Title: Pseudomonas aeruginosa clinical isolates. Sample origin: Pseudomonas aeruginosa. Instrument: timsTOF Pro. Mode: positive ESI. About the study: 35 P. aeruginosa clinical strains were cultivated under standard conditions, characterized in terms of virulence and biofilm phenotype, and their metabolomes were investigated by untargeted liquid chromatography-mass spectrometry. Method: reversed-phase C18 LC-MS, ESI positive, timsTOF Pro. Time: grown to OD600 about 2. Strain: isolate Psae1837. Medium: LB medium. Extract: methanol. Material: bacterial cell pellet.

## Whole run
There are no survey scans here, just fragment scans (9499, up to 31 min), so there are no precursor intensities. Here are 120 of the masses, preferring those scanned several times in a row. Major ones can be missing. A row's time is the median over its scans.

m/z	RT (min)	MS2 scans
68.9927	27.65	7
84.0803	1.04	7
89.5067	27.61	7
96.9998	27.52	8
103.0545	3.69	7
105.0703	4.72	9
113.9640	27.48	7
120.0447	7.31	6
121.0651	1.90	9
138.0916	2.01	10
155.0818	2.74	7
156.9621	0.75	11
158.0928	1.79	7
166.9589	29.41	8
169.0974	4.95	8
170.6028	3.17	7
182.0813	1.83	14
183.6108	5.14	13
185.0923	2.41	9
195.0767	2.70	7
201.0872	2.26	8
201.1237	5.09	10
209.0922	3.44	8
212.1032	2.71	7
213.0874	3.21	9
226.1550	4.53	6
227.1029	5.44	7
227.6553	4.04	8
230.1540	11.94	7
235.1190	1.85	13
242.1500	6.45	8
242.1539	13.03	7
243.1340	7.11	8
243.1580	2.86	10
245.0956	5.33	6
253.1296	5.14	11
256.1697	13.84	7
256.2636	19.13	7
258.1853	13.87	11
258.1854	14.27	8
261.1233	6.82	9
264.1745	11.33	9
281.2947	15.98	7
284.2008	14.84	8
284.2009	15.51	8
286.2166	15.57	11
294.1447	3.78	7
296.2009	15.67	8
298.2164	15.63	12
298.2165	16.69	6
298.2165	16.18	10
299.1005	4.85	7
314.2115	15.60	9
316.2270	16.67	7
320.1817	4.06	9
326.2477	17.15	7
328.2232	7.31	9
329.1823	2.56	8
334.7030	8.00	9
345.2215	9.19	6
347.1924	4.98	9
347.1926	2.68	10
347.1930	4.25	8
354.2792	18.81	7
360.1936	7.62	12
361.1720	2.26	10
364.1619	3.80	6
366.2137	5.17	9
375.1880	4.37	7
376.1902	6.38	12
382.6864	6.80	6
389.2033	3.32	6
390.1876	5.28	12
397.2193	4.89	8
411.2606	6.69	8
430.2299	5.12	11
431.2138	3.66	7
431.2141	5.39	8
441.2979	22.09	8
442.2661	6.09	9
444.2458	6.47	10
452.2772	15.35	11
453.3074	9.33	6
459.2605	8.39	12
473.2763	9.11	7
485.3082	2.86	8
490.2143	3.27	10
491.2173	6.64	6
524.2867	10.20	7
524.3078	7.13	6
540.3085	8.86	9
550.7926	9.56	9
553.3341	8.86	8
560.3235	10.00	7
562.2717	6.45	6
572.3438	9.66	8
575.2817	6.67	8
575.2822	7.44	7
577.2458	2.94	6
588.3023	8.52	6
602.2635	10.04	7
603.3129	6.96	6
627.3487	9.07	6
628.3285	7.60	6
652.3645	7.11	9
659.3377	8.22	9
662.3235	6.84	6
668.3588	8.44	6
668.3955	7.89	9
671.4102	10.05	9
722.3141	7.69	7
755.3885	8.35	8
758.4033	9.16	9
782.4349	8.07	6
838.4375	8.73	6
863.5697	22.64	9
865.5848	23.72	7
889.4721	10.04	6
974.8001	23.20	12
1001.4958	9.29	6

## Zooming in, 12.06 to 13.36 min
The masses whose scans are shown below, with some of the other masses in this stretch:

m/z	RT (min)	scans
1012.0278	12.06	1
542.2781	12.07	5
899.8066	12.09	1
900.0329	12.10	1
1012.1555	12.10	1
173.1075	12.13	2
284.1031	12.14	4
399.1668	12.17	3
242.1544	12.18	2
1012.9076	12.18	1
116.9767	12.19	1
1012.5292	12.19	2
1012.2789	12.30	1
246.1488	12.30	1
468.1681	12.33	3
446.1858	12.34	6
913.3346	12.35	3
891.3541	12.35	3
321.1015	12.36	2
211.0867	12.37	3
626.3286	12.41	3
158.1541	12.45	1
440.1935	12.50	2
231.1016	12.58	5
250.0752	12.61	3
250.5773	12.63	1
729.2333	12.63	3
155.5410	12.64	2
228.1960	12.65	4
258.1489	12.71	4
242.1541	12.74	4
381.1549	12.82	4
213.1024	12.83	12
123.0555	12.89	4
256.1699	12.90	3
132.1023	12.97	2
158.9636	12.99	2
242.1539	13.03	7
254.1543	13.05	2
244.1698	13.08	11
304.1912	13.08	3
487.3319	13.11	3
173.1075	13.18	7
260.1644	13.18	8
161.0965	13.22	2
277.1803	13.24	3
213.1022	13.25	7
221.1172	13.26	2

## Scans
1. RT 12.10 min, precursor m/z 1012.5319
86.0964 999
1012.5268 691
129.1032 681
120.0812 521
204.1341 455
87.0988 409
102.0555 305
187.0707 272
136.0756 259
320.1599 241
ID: Small ions: 120.0812 C8H10N+, 102.0555 C4H8NO2+, 86.0964 C5H12N+. Often a marker: 120.0812 (phenylalanine immonium), 86.0964 (leucine or isoleucine immonium); isomers are possible. No confident formula. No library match.

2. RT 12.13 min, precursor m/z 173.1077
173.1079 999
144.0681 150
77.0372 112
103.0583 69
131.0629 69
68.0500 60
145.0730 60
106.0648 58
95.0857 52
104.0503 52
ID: Best ion formula, uncertain: C11H13N2+.

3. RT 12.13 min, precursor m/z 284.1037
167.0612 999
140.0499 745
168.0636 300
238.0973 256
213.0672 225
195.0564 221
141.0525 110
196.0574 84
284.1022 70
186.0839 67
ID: Ion C15H14N3O3+, likely [M+H]+ of C15H13N3O3; structure open. A better scan would help confirm this.
Peaks:
- m/z 284.1022 precursor
- m/z 238.0973 C14H12N3O+ (CH2O2 lost)
- m/z 213.0672 C12H9N2O2+ (C3H5NO lost)
- m/z 195.0564 C12H7N2O+ (C3H7NO2 lost)
- m/z 167.0612 C11H7N2+ (C4H7NO3 lost)
- m/z 140.0499 C10H6N+ (C5H8N2O3 lost)
Candidates for C15H13N3O3 [M+H]+, with the chance of each:
- 2-(9H-pyrido[3,4-b]indole-3-carbonylamino)propanoic acid, CC(NC(=O)c1cc2c(cn1)[nH]c1ccccc12)C(=O)O, p=43%
- none of these, p=57%

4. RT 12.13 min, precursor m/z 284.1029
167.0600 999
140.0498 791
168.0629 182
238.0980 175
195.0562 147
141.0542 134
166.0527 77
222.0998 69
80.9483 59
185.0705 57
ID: Tentatively 2-(9H-pyrido[3,4-b]indole-3-carbonylamino)propanoic acid, CC(NC(=O)c1cc2c(cn1)[nH]c1ccccc12)C(=O)O (C15H13N3O3, [M+H]+).
Peaks:
- m/z 238.0980 C14H12N3O+ (CH2O2 lost)
- m/z 195.0562 C12H7N2O+ (C3H7NO2 lost)
- m/z 185.0705 C11H9N2O+ (C4H5NO2 lost)
- m/z 167.0600 C11H7N2+ (C4H7NO3 lost)
- m/z 140.0498 C10H6N+ (C5H8N2O3 lost)
Candidates for C15H13N3O3 [M+H]+, with the chance of each:
- 2-(9H-pyrido[3,4-b]indole-3-carbonylamino)propanoic acid, CC(NC(=O)c1cc2c(cn1)[nH]c1ccccc12)C(=O)O, p=61%
- CC(NC(=O)c1nccc2c1[nH]c1ccccc12)C(=O)O (in silico), p=5%
- none of these, p=34%

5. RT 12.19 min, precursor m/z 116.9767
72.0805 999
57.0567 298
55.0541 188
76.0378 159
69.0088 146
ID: Small ions: 69.0088 C2HN2O+. No confident formula. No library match.

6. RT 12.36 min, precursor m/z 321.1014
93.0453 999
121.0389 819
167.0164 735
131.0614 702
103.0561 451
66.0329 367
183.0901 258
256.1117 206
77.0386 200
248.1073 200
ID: Ion C14H17N4O3S+, likely [M+H]+ of C14H16N4O3S; structure open.
Peaks:
- m/z 183.0901 C9H13NO3+•
- m/z 167.0164 C8H7O2S+ (C6H10N4O lost)
- m/z 131.0614 C8H7N2+ (C6H10N2O3S lost)
- m/z 121.0389 C6H5N2O+
- m/z 93.0453 C5H5N2+
- m/z 77.0386 C6H5+
Candidates for C14H16N4O3S [M+H]+, with the chance of each:
- Cc1cnc(C(=O)NCCc2ccc(S(N)(=O)=O)cc2)cn1, p=29%
- none of these, p=71%

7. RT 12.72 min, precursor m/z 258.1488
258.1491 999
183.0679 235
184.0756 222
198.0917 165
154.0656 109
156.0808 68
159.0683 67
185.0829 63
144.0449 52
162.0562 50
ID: Formula C16H19NO2 ([M+H]+), rings plus double bonds: 8. No structure assigned.
Peaks:
- m/z 258.1491 precursor
- m/z 198.0917 C13H12NO+ (C3H8O lost)
- m/z 185.0829 C12H11NO+•
- m/z 184.0756 C12H10NO+ (C4H10O lost)
- m/z 183.0679 C12H9NO+•
- m/z 162.0562 C9H8NO2+ (C7H12 lost)
- m/z 159.0683 C10H9NO+•
- m/z 156.0808 C11H10N+ (C5H10O2 lost)
- m/z 154.0656 C11H8N+ (C5H12O2 lost)
- m/z 144.0449 C9H6NO+ (C7H14O lost)

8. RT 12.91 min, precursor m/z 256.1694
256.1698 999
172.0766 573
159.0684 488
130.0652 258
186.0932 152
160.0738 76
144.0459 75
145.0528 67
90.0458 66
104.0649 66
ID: The ion is C17H22NO+. Class: Quinolines and derivatives.
Peaks:
- m/z 256.1698 precursor
- m/z 172.0766 C11H10NO+ (C6H12 lost)
- m/z 159.0684 C10H9NO+•
- m/z 145.0528 C9H7NO+•
- m/z 130.0652 C9H8N+ (C8H14O lost)
- m/z 90.0458 C7H6+•

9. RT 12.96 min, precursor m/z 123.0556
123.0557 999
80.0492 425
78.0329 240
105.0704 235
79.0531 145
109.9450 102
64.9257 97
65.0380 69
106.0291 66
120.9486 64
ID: The ion is C6H7N2O+. A better scan would help confirm this.

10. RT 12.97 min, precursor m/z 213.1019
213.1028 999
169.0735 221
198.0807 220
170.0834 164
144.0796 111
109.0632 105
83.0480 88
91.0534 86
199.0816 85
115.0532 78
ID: The ion is C13H13N2O+.

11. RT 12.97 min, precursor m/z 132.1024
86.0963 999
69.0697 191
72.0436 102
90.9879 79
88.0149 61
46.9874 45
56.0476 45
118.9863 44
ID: Tentatively Leucine, CC(C)CC(N)C(=O)O or a related isomer (C6H13NO2, [M+H]+). Class: Carboxylic acids and derivatives. A better scan would help confirm this.
Peaks:
- m/z 86.0963 C5H12N+ (CH2O2 lost)
- m/z 72.0436 C3H6NO+ (C3H8O lost)
- m/z 69.0697 C5H9+ (CH5NO2 lost)

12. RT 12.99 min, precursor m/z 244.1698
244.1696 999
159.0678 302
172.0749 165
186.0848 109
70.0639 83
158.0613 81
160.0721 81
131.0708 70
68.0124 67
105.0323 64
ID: Tentatively HHQ, CCCCCCCc1cc(=O)c2ccccc2[nH]1 or a related isomer (C16H21NO, [M+H]+).

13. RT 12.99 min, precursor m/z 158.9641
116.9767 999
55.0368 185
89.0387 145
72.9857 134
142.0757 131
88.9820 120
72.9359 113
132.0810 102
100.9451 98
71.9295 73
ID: No confident formula. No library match.

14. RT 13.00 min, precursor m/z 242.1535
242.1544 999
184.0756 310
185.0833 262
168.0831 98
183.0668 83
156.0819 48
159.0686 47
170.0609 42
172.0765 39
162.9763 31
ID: No confident formula. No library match.

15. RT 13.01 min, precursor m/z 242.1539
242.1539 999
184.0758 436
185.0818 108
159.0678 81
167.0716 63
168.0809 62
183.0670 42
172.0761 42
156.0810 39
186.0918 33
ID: Formula candidates: C16H20NO+, score 0.83. If right, neutral C16H19NO, [M+H]+. Under C16H20NO+: peaks explained: 186.0918 C12H12NO+, 184.0758 C12H10NO+, 172.0761 C11H10NO+, 168.0809 C12H10N+, 156.0810 C11H10N+. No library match.

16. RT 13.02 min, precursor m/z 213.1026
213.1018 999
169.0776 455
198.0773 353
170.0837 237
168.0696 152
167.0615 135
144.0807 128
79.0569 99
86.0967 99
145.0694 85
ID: The ion is C13H13N2O+.

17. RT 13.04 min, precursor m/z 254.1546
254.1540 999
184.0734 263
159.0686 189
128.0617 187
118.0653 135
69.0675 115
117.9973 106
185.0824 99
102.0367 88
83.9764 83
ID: Small ions: 118.0653 C8H8N+. No confident formula. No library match.

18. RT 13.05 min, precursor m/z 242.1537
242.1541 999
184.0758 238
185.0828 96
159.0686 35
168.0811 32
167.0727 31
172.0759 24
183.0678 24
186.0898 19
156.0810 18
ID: Small ions: 156.0810 C11H10N+. No confident formula. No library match.

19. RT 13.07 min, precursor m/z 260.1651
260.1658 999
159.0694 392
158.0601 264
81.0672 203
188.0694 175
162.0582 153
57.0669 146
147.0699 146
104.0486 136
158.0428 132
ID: Ion C16H22NO2+, likely [M+H]+ of C16H21NO2; structure open. Some main peaks are unassigned, so the spectrum may be mixed.

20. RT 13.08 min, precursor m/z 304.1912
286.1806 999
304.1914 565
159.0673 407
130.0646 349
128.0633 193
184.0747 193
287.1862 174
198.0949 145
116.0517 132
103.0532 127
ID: Best ion formula, uncertain: C18H26NO3+.
Peaks:
- m/z 304.1914 precursor
- m/z 286.1806 C18H24NO2+ (H2O lost)
- m/z 159.0673 C10H9NO+•
- m/z 130.0646 C9H8N+ (C9H18O3 lost)

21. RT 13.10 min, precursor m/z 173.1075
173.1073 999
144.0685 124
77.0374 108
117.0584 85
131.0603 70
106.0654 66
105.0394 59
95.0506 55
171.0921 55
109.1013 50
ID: The ion is C11H13N2+.

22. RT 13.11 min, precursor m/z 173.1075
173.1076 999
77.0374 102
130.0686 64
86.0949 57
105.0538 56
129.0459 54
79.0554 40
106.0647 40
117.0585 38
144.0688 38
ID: Best ion formula, uncertain: C11H13N2+.

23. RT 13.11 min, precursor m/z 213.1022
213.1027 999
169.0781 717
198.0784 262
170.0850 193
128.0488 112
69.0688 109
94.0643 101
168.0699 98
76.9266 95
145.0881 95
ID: The ion is C13H13N2O+. A better scan would help confirm this.

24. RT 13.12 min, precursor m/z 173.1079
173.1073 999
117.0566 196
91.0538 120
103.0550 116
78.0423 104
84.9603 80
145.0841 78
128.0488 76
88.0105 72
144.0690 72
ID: Best ion formula, uncertain: C11H13N2+.

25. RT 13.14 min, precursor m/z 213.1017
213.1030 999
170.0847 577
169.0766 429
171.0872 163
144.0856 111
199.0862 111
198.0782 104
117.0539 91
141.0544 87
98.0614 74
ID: Ion C13H13N2O+, likely [M+H]+ of C13H12N2O; structure open. A better scan would help confirm this.
Peaks:
- m/z 213.1030 precursor
- m/z 199.0862 C12H11N2O+ (CH2 lost)
- m/z 198.0782 C12H10N2O+•
- m/z 170.0847 C11H10N2+•
- m/z 169.0766 C11H9N2+ (C2H4O lost)
Candidates for C13H12N2O [M+H]+, with the chance of each:
- Harmine, COc1ccc2c(c1)[nH]c1c(C)nccc12, p=12%
- 6-Methoxyharman, COc1ccc2[nH]c3c(C)nccc3c2c1, p=8%
- none of these, p=80%

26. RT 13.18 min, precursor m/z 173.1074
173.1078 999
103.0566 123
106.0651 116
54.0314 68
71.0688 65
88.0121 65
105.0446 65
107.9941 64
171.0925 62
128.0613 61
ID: Best ion formula, uncertain: C11H13N2+.

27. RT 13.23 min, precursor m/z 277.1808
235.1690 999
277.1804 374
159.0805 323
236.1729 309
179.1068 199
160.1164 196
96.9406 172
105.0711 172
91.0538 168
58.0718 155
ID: Small ions: 91.0538 C7H7+. Often a marker: 91.0538 (benzyl or tropylium); isomers are possible. No confident formula. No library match.

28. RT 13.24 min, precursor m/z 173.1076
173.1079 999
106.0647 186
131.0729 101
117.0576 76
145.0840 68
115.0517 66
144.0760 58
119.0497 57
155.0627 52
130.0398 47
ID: The ion is C11H13N2+.

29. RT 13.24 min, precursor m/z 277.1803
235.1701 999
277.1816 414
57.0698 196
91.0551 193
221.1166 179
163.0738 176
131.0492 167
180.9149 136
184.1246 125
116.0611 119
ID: Ion C17H25O3+, likely [M+H]+ of C17H24O3; structure open.
Peaks:
- m/z 277.1816 precursor
- m/z 235.1701 C15H23O2+ (C2H2O lost)
- m/z 221.1166 C13H17O3+ (C4H8 lost)
- m/z 184.1246 C14H16+•
- m/z 131.0492 C9H7O+ (C8H18O2 lost)
- m/z 91.0551 C7H7+ (C10H18O3 lost)
- m/z 57.0698 C4H9+

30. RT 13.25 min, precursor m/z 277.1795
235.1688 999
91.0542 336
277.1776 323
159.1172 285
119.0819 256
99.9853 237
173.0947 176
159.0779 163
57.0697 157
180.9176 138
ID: The ion is C17H25O3+.
Peaks:
- m/z 277.1776 precursor
- m/z 235.1688 C15H23O2+ (C2H2O lost)
- m/z 159.1172 C12H15+ (C5H10O3 lost)
- m/z 91.0542 C7H7+ (C10H18O3 lost)
- m/z 57.0697 C4H9+

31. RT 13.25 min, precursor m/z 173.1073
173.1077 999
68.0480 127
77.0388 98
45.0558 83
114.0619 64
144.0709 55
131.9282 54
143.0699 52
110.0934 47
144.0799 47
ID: Best ion formula, uncertain: C11H13N2+.

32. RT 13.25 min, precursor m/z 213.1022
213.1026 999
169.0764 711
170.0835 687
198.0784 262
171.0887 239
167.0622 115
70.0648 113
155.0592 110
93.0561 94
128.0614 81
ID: Likely Harmine, COc1ccc2c(c1)[nH]c1c(C)nccc12 (C13H12N2O, [M+H]+). Class: Harmala alkaloids.
Peaks:
- m/z 213.1026 precursor
- m/z 198.0784 C12H10N2O+•
- m/z 170.0835 C11H10N2+•
- m/z 169.0764 C11H9N2+ (C2H4O lost)
- m/z 128.0614 C10H8+•
- m/z 70.0648 C4H8N+ (C9H5NO lost)
Candidates for C13H12N2O [M+H]+, with the chance of each:
- Harmine, COc1ccc2c(c1)[nH]c1c(C)nccc12, p=84%
- none of these, p=16%

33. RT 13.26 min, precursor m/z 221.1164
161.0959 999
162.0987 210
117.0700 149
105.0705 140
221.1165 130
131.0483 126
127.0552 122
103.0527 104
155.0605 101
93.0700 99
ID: Best ion formula, uncertain: C13H17O3+.
Peaks:
- m/z 221.1165 precursor
- m/z 161.0959 C11H13O+ (C2H4O2 lost)
- m/z 127.0552 C10H7+
- m/z 117.0700 C9H9+ (C4H8O3 lost)
- m/z 105.0705 C8H9+ (C5H8O3 lost)
- m/z 93.0700 C7H9+ (C6H8O3 lost)

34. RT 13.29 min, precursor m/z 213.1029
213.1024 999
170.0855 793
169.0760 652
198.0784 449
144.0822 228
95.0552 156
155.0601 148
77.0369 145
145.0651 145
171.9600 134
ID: The ion is C13H13N2O+. A better scan would help confirm this.

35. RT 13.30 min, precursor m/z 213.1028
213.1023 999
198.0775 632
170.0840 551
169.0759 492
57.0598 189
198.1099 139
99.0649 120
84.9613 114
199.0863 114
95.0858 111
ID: The ion is C13H13N2O+. A better scan would help confirm this.

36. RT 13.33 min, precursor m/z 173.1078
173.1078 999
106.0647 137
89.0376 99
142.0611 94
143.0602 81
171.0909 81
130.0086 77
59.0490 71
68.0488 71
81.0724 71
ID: Best ion formula, uncertain: C11H13N2+.

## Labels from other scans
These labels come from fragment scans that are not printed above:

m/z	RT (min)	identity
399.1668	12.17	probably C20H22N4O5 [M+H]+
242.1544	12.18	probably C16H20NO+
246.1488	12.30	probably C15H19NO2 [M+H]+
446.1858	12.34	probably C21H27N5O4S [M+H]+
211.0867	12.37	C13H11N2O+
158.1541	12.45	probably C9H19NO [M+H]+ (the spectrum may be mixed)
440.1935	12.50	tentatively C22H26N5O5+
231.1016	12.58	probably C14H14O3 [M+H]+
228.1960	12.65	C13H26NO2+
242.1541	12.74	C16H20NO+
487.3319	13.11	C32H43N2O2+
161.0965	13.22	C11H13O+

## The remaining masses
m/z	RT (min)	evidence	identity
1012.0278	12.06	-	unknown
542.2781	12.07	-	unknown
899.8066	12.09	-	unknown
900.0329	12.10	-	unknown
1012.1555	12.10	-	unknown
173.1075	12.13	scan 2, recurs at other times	tentatively C11H13N2+ (perhaps background, or a peak's tail)
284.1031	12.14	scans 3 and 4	tentatively 2-(9H-pyrido[3,4-b]indole-3-carbonylamino)propanoic acid, C15H13N3O3 [M+H]+
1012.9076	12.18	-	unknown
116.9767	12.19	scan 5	unknown
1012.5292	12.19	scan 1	unknown
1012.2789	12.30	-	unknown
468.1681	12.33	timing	probably [M+Na]+ of the molecule that gives 446.1858 (C21H27N5O4S)
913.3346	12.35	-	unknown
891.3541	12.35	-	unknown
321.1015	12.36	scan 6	probably C14H16N4O3S [M+H]+
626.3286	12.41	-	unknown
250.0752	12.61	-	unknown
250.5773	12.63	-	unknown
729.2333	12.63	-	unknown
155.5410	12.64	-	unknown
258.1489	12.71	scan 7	probably C16H19NO2 [M+H]+
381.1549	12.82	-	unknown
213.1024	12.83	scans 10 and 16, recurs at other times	probably C13H13N2O+ (perhaps background, or a peak's tail)
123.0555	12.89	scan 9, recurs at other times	probably C6H7N2O+ (perhaps background, or a peak's tail)
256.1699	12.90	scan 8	C17H22NO+
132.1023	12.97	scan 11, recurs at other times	tentatively Leucine or an isomer, C6H13NO2 [M+H]+ (perhaps background, or a peak's tail)
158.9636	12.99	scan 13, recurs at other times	unknown (perhaps background, or a peak's tail)
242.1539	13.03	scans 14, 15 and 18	unknown
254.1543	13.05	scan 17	unknown
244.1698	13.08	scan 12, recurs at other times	tentatively HHQ or an isomer, C16H21NO [M+H]+ (perhaps background, or a peak's tail)
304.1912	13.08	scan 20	tentatively C18H26NO3+
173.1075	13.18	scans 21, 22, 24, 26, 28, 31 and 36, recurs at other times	probably C11H13N2+ (perhaps background, or a peak's tail)
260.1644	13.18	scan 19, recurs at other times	probably C16H21NO2 [M+H]+ (the spectrum may be mixed) (perhaps background, or a peak's tail)
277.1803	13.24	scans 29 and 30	probably C17H24O3 [M+H]+
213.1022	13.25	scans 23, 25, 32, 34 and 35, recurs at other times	likely Harmine, C13H12N2O [M+H]+ (perhaps background, or a peak's tail)
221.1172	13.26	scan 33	tentatively C13H17O3+

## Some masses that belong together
- At 12.34 min, 2 masses probably come from one molecule, C21H27N5O4S: 446.1858 [M+H]+ and 468.1681 [M+Na]+.